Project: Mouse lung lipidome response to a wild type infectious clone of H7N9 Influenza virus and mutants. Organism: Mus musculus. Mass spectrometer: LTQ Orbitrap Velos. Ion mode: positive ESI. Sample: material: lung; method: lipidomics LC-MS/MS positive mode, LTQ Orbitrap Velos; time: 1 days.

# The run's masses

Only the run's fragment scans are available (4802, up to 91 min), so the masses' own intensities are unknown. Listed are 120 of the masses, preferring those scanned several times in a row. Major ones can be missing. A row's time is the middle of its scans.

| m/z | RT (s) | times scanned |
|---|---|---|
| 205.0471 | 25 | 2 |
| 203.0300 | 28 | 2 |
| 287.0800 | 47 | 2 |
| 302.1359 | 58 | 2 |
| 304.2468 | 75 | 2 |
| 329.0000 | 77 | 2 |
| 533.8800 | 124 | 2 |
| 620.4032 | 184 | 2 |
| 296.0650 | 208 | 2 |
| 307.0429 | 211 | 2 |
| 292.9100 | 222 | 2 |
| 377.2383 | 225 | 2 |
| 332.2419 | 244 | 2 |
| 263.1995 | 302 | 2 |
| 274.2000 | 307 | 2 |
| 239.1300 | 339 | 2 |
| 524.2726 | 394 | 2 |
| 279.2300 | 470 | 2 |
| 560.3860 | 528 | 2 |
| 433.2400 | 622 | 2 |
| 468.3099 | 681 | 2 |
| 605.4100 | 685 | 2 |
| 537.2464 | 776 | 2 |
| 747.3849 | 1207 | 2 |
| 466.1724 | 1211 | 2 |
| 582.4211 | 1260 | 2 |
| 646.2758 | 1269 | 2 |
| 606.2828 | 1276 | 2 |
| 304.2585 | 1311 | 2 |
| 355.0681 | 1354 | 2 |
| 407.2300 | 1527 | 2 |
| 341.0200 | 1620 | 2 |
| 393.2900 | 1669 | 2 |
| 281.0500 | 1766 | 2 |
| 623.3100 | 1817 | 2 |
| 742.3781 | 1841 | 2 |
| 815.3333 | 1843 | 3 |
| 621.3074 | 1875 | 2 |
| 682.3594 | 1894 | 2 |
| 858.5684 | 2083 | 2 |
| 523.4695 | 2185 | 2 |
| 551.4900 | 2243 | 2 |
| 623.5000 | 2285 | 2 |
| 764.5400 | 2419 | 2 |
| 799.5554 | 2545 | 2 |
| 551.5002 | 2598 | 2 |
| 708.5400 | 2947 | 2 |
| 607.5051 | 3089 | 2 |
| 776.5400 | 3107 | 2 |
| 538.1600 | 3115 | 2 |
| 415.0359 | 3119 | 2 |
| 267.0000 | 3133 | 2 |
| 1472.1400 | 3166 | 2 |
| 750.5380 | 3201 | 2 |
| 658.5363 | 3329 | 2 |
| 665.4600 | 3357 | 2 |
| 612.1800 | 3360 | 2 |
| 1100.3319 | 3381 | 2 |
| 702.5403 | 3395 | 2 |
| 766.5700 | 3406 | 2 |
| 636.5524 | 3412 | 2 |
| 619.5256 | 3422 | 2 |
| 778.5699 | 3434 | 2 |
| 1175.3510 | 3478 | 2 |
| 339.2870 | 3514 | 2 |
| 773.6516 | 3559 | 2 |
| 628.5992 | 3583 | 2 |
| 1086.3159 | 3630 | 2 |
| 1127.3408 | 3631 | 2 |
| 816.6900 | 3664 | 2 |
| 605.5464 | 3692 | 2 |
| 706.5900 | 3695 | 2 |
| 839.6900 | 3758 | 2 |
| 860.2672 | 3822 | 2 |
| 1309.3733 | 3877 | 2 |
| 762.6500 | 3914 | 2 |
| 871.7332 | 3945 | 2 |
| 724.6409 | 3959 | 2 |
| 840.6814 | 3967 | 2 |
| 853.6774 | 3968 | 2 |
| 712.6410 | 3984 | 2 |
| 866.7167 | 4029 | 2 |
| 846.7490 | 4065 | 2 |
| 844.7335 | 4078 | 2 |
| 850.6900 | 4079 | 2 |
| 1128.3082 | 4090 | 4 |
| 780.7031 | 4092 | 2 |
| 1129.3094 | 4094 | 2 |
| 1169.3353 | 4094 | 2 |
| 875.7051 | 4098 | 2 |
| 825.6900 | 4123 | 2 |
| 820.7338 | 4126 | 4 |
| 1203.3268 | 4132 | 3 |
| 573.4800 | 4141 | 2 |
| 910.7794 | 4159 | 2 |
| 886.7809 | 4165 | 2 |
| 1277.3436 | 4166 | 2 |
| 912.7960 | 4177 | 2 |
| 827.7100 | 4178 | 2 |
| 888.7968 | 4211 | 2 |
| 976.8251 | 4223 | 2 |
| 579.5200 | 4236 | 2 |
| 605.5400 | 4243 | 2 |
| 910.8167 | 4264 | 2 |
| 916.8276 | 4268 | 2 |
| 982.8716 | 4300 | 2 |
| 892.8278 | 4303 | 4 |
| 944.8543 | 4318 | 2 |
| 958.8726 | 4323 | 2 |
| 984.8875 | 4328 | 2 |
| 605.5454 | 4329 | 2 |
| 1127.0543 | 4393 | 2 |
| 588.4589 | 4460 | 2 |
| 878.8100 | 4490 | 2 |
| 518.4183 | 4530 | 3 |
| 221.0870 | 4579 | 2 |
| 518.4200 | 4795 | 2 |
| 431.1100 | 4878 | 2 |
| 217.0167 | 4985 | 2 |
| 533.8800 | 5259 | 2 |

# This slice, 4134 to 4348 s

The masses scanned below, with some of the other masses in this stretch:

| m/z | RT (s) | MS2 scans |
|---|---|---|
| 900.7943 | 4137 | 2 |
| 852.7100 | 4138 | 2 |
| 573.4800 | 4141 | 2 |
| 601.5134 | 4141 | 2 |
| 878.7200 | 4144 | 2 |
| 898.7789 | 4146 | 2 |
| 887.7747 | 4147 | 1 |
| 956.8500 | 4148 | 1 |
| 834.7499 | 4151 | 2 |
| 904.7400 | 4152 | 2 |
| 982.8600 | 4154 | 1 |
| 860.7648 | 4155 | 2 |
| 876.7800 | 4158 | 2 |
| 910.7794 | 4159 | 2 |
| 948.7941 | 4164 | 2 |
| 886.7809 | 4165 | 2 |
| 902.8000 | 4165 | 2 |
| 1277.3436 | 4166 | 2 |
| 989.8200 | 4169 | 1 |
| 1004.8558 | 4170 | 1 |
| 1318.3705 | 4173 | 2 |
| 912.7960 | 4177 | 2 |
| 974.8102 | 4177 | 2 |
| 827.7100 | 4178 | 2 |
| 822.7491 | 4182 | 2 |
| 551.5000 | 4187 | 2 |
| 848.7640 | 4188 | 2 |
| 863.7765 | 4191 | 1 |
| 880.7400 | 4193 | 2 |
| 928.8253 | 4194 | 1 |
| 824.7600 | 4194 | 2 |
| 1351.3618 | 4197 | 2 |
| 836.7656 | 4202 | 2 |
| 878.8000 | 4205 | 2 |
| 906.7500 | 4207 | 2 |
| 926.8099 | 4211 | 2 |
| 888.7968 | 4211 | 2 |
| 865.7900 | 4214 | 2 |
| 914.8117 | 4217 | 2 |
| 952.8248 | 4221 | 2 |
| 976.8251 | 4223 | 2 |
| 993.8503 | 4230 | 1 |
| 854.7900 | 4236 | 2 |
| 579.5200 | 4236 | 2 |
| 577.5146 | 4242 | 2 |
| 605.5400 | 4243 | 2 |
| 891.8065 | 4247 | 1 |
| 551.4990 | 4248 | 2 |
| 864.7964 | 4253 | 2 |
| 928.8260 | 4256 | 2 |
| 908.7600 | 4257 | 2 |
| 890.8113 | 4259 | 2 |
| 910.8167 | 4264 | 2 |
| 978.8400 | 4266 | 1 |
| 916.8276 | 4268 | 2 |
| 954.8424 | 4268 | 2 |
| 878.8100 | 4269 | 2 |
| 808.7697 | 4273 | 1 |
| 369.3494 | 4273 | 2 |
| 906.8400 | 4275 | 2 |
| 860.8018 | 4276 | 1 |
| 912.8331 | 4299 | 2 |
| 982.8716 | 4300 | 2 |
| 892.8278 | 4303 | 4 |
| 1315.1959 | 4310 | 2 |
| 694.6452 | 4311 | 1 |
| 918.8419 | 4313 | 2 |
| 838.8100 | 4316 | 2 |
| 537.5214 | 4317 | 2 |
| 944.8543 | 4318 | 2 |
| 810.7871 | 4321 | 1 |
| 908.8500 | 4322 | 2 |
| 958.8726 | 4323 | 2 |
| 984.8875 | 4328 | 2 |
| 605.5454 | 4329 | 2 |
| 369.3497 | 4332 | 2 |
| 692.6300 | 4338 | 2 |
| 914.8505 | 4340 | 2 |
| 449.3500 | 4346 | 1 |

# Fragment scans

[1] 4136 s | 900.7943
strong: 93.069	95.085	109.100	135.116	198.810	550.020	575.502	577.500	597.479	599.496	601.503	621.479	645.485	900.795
Best ion formula, uncertain: C57H106NO6+. Some main peaks are unassigned, so the spectrum may be mixed.

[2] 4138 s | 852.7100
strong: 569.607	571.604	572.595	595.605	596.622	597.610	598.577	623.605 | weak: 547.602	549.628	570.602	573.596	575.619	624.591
Best ion formula, uncertain: C53H96NaO6+. What was isolated is the M+1 isotope of that ion.

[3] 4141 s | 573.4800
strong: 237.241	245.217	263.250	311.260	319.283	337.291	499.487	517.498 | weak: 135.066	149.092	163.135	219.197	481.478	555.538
Low-mass fragments fit 149.092 C5H13N2O3+, 135.066 C6H7N4+. Formula: undetermined. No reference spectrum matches.

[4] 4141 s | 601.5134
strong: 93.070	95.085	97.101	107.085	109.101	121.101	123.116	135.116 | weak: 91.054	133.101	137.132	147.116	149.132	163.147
C39H69O4+; most likely C39H70O5 as [M+H-H2O]+. No structure assigned. (p = 0.84).
Peak assignments:
- 163.147 C12H19+
- 149.132 C11H17+
- 147.116 C11H15+
- 137.132 C10H17+
- 135.116 C10H15+
- 133.101 C10H13+
- 123.116 C9H15+
- 121.101 C9H13+
- 109.101 C8H13+
- 107.085 C8H11+
- 97.101 C7H13+
- 95.085 C7H11+
- 93.070 C7H9+
- 91.054 C7H7+

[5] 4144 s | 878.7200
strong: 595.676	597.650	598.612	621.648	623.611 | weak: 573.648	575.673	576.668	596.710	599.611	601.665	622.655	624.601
Best ion formula, uncertain: C56H96NO6+.

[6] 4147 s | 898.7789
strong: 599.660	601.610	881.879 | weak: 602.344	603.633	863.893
The ion is C57H104NO6+. A better scan would help confirm this.

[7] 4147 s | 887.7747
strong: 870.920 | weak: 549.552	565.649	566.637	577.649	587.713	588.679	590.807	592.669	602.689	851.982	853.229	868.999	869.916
Best ion formula, uncertain: C55H103N2O6+. Another ion of the same compound would help confirm this. Some main peaks are unassigned, so the spectrum may be mixed.

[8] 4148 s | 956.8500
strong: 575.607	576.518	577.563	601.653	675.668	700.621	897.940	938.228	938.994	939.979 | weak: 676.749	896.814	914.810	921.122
Best ion formula, uncertain: C61H112NO6+. What was isolated is the M+2 isotope of that ion.

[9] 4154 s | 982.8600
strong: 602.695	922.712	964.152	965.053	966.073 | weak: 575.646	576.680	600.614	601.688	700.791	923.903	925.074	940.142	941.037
Best ion formula, uncertain: C63H114NO6+. What was isolated is the M+2 isotope of that ion.

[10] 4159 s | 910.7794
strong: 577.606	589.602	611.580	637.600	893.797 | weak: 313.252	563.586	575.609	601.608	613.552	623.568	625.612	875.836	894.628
Best ion formula, uncertain: C58H104NO6+.

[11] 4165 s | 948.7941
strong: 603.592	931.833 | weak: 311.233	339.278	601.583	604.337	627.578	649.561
Best ion formula, uncertain: C61H106NO6+. A better scan would help confirm this. (p = 0.74).
Peak assignments:
- 649.561 C40H75NO5+•

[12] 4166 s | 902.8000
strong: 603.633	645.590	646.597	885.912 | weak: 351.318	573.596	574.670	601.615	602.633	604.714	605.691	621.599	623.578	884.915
Best ion formula, uncertain: C57H106NO6+. What was isolated is the M+2 isotope of that ion.

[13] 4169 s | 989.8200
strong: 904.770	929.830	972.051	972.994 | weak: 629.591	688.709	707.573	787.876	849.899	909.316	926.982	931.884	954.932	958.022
Best ion formula, uncertain: C63H109N2O6+. Another ion of the same compound would help confirm this.

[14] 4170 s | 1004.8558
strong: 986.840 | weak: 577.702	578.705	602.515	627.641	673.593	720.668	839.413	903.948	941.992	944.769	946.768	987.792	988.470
Best ion formula, uncertain: C65H114NO6+.

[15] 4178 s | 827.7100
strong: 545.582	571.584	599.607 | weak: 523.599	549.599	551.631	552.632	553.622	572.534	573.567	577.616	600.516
The ion is C51H96NaO6+. A better scan would help confirm this.

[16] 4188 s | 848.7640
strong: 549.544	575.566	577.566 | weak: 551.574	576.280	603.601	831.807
The ion is C53H102NO6+. A better scan would help confirm this.

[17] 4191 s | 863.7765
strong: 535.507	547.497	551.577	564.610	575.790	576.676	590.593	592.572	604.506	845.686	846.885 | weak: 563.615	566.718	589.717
Best ion formula, uncertain: C53H103N2O6+. Another ion of the same compound would help confirm this.

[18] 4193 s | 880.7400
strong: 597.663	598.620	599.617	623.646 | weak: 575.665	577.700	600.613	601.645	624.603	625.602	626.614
Best ion formula, uncertain: C55H100NaO6+. What was isolated is the M+1 isotope of that ion.

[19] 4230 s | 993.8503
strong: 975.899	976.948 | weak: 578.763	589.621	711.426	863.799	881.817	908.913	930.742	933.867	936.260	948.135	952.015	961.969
Best ion formula, uncertain: C63H113N2O6+. Another ion of the same compound would help confirm this.

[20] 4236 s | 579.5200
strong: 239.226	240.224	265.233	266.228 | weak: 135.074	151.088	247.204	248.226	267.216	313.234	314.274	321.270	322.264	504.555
Formula: undetermined. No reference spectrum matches.

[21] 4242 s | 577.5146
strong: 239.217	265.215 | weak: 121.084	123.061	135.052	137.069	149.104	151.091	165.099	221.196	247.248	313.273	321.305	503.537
Best ion formula, uncertain: C37H69O4+. (p = 0.52).
Peak assignments:
- 313.273 C19H37O3+
- 265.215 C17H29O2+

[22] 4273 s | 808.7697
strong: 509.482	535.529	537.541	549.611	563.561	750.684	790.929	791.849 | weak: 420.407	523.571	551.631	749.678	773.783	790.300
Best ion formula, uncertain: C51H102NO5+.

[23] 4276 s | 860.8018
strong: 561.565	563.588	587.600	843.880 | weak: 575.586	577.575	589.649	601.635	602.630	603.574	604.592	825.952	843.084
Best ion formula, uncertain: C55H106NO5+. A better scan would help confirm this.

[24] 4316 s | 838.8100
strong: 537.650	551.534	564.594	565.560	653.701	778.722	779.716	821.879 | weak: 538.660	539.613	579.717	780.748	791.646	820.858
Best ion formula, uncertain: C53H106NO5+. What was isolated is the M+2 isotope of that ion.

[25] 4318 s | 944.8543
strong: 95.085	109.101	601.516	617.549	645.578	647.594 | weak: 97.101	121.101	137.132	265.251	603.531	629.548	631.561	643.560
[M+NH4]+ of TG 57:3, C60H110O6 (rule-based lipid annotation). Sum composition; the individual chains are not resolved.
Peak assignments:
- 647.594 C42H79O4+
- 645.578 C42H77O4+
- 631.561 C41H75O4+
- 629.548 C41H73O4+
- 617.549 C40H73O4+
- 603.531 C39H71O4+
- 601.516 C39H69O4+
- 265.251 C18H33O+
- 137.132 C10H17+
- 121.101 C9H13+
- 109.101 C8H13+
- 97.101 C7H13+
- 95.085 C7H11+

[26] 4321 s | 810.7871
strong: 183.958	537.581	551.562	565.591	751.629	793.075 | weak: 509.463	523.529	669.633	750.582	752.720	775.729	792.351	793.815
Best ion formula, uncertain: C51H104NO5+. (p = 0.54).
Peak assignments:
- 565.591 C38H77O2+

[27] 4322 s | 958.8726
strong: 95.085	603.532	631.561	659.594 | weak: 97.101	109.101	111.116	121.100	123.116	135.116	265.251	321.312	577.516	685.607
[M+NH4]+ of TG 58:3, C61H112O6 (rule-based lipid annotation). Only the total of carbons and double bonds is known.
Peak assignments:
- 685.607 C45H81O4+
- 659.594 C43H79O4+
- 631.561 C41H75O4+
- 603.532 C39H71O4+
- 577.516 C37H69O4+
- 265.251 C18H33O+
- 135.116 C10H15+
- 123.116 C9H15+
- 121.100 C9H13+
- 111.116 C8H15+
- 109.101 C8H13+
- 97.101 C7H13+
- 95.085 C7H11+

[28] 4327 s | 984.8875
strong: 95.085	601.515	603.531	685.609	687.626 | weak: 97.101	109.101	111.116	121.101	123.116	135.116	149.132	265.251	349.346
Level 3: TG 60:4 | C63H114O6 | [M+NH4]+. Sum composition; the individual chains are not resolved.
Peak assignments:
- 687.626 C45H83O4+
- 685.609 C45H81O4+
- 603.531 C39H71O4+
- 601.515 C39H69O4+
- 349.346 C24H45O+
- 265.251 C18H33O+
- 149.132 C11H17+
- 135.116 C10H15+
- 123.116 C9H15+
- 121.101 C9H13+
- 111.116 C8H15+
- 109.101 C8H13+
- 97.101 C7H13+
- 95.085 C7H11+

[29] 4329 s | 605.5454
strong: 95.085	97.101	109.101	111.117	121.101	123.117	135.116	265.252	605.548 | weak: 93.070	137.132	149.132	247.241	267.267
C39H73O4+; most likely C39H74O5 as [M+H-H2O]+. No structure assigned. (p = 0.95). Likely class: Glycerolipids.
Peak assignments:
- 605.548 C39H73O4+ precursor
- 267.267 C18H35O+
- 265.252 C18H33O+
- 247.241 C18H31+
- 149.132 C11H17+
- 137.132 C10H17+
- 135.116 C10H15+
- 123.117 C9H15+
- 121.101 C9H13+
- 111.117 C8H15+
- 109.101 C8H13+
- 97.101 C7H13+
- 95.085 C7H11+
- 93.070 C7H9+

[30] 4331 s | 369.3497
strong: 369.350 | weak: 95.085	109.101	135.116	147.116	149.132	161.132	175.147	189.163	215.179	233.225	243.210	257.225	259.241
The ion is C27H45+. (p = 1.00). Likely class: Steroids and steroid derivatives.
Peak assignments:
- 369.350 C27H45+ precursor
- 259.241 C19H31+ loss of C8H14
- 257.225 C19H29+ loss of C8H16
- 243.210 C18H27+ loss of C9H18
- 233.225 C17H29+ loss of C10H16
- 215.179 C16H23+ loss of C11H22
- 189.163 C14H21+ loss of C13H24
- 175.147 C13H19+ loss of C14H26
- 161.132 C12H17+
- 149.132 C11H17+
- 147.116 C11H15+
- 135.116 C10H15+
- 109.101 C8H13+
- 95.085 C7H11+

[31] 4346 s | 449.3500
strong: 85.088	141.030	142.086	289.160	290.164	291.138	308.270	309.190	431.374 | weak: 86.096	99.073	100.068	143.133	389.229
Low-mass fragments fit 142.086 C7H12NO2+, 86.096 C5H12N+. Formula: undetermined. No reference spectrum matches.

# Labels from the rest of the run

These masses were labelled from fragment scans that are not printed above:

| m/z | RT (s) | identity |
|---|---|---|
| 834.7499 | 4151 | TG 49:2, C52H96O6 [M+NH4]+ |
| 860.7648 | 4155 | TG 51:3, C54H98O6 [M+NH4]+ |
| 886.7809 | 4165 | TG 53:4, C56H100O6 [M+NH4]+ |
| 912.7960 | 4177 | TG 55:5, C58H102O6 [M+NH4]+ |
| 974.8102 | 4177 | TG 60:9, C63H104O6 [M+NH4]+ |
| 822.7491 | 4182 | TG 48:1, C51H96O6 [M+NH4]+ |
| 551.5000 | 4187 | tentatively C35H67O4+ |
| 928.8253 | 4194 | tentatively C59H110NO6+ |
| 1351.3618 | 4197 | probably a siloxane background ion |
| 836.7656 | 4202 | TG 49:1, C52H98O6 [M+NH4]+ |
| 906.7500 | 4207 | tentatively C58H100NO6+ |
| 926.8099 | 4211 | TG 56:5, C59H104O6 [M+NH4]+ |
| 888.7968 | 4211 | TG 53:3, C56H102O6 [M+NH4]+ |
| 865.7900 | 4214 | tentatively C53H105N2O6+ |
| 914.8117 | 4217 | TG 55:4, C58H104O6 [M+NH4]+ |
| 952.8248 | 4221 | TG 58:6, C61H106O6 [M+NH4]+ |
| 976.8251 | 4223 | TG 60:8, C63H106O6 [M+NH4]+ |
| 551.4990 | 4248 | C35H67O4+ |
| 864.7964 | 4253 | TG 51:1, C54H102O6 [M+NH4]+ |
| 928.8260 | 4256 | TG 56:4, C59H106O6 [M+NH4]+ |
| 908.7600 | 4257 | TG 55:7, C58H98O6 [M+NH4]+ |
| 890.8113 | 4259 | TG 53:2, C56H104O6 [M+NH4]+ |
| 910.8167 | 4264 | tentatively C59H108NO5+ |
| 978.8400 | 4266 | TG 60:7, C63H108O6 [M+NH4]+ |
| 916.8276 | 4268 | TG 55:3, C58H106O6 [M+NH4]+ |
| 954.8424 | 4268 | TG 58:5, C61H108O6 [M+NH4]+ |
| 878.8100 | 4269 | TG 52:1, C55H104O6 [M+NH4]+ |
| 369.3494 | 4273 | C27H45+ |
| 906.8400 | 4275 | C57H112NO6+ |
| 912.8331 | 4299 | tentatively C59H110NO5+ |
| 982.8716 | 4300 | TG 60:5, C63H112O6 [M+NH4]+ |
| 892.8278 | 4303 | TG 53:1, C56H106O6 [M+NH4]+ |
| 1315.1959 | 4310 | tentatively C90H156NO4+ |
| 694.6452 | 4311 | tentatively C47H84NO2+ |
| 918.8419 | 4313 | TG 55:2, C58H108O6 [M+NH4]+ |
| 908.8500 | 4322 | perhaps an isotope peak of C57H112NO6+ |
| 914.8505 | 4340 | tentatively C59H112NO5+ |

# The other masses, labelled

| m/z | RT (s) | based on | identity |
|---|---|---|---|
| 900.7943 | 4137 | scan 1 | tentatively C57H106NO6+ (the spectrum may be mixed) |
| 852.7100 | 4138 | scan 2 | perhaps an isotope peak of C53H96NaO6+ |
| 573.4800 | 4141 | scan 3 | unknown |
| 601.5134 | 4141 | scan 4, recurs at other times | probably C39H70O5 [M+H-H2O]+ (perhaps background, or a peak's tail) |
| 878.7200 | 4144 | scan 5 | tentatively C56H96NO6+ |
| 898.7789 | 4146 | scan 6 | probably C57H104NO6+ |
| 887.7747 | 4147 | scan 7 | tentatively C55H103N2O6+ (the spectrum may be mixed) |
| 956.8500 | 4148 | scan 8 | perhaps an isotope peak of C61H112NO6+ |
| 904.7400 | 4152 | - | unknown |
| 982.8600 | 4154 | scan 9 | perhaps an isotope peak of C63H114NO6+ |
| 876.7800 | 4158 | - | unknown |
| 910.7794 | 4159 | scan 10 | tentatively C58H104NO6+ |
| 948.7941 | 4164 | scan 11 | tentatively C61H106NO6+ |
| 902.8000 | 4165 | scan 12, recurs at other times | perhaps an isotope peak of C57H106NO6+ (perhaps background, or a peak's tail) |
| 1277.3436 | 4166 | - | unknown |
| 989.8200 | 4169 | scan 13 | tentatively C63H109N2O6+ |
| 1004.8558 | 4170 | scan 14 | tentatively C65H114NO6+ |
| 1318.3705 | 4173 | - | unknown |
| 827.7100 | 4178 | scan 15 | probably C51H96NaO6+ |
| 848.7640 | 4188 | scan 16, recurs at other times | probably C53H102NO6+ (perhaps background, or a peak's tail) |
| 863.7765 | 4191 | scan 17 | tentatively C53H103N2O6+ |
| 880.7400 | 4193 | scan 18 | perhaps an isotope peak of C55H100NaO6+ |
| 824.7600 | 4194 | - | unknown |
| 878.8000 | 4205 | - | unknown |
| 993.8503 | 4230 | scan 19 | tentatively C63H113N2O6+ |
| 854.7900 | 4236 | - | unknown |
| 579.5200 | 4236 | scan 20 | unknown |
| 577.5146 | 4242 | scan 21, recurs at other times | tentatively C37H69O4+ (perhaps background, or a peak's tail) |
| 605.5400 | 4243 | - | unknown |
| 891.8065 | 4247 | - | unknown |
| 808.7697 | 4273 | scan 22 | tentatively C51H102NO5+ |
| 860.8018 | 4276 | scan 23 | tentatively C55H106NO5+ |
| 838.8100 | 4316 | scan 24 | perhaps an isotope peak of C53H106NO5+ |
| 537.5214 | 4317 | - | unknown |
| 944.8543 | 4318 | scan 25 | TG 57:3, C60H110O6 [M+NH4]+ |
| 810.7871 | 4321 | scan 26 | tentatively C51H104NO5+ |
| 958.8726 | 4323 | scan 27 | TG 58:3, C61H112O6 [M+NH4]+ |
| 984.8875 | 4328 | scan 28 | TG 60:4, C63H114O6 [M+NH4]+ |
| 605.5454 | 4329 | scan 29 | probably C39H74O5 [M+H-H2O]+ |
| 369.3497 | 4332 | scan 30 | C27H45+ |
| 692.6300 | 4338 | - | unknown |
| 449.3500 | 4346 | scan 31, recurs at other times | unknown (perhaps background, or a peak's tail) |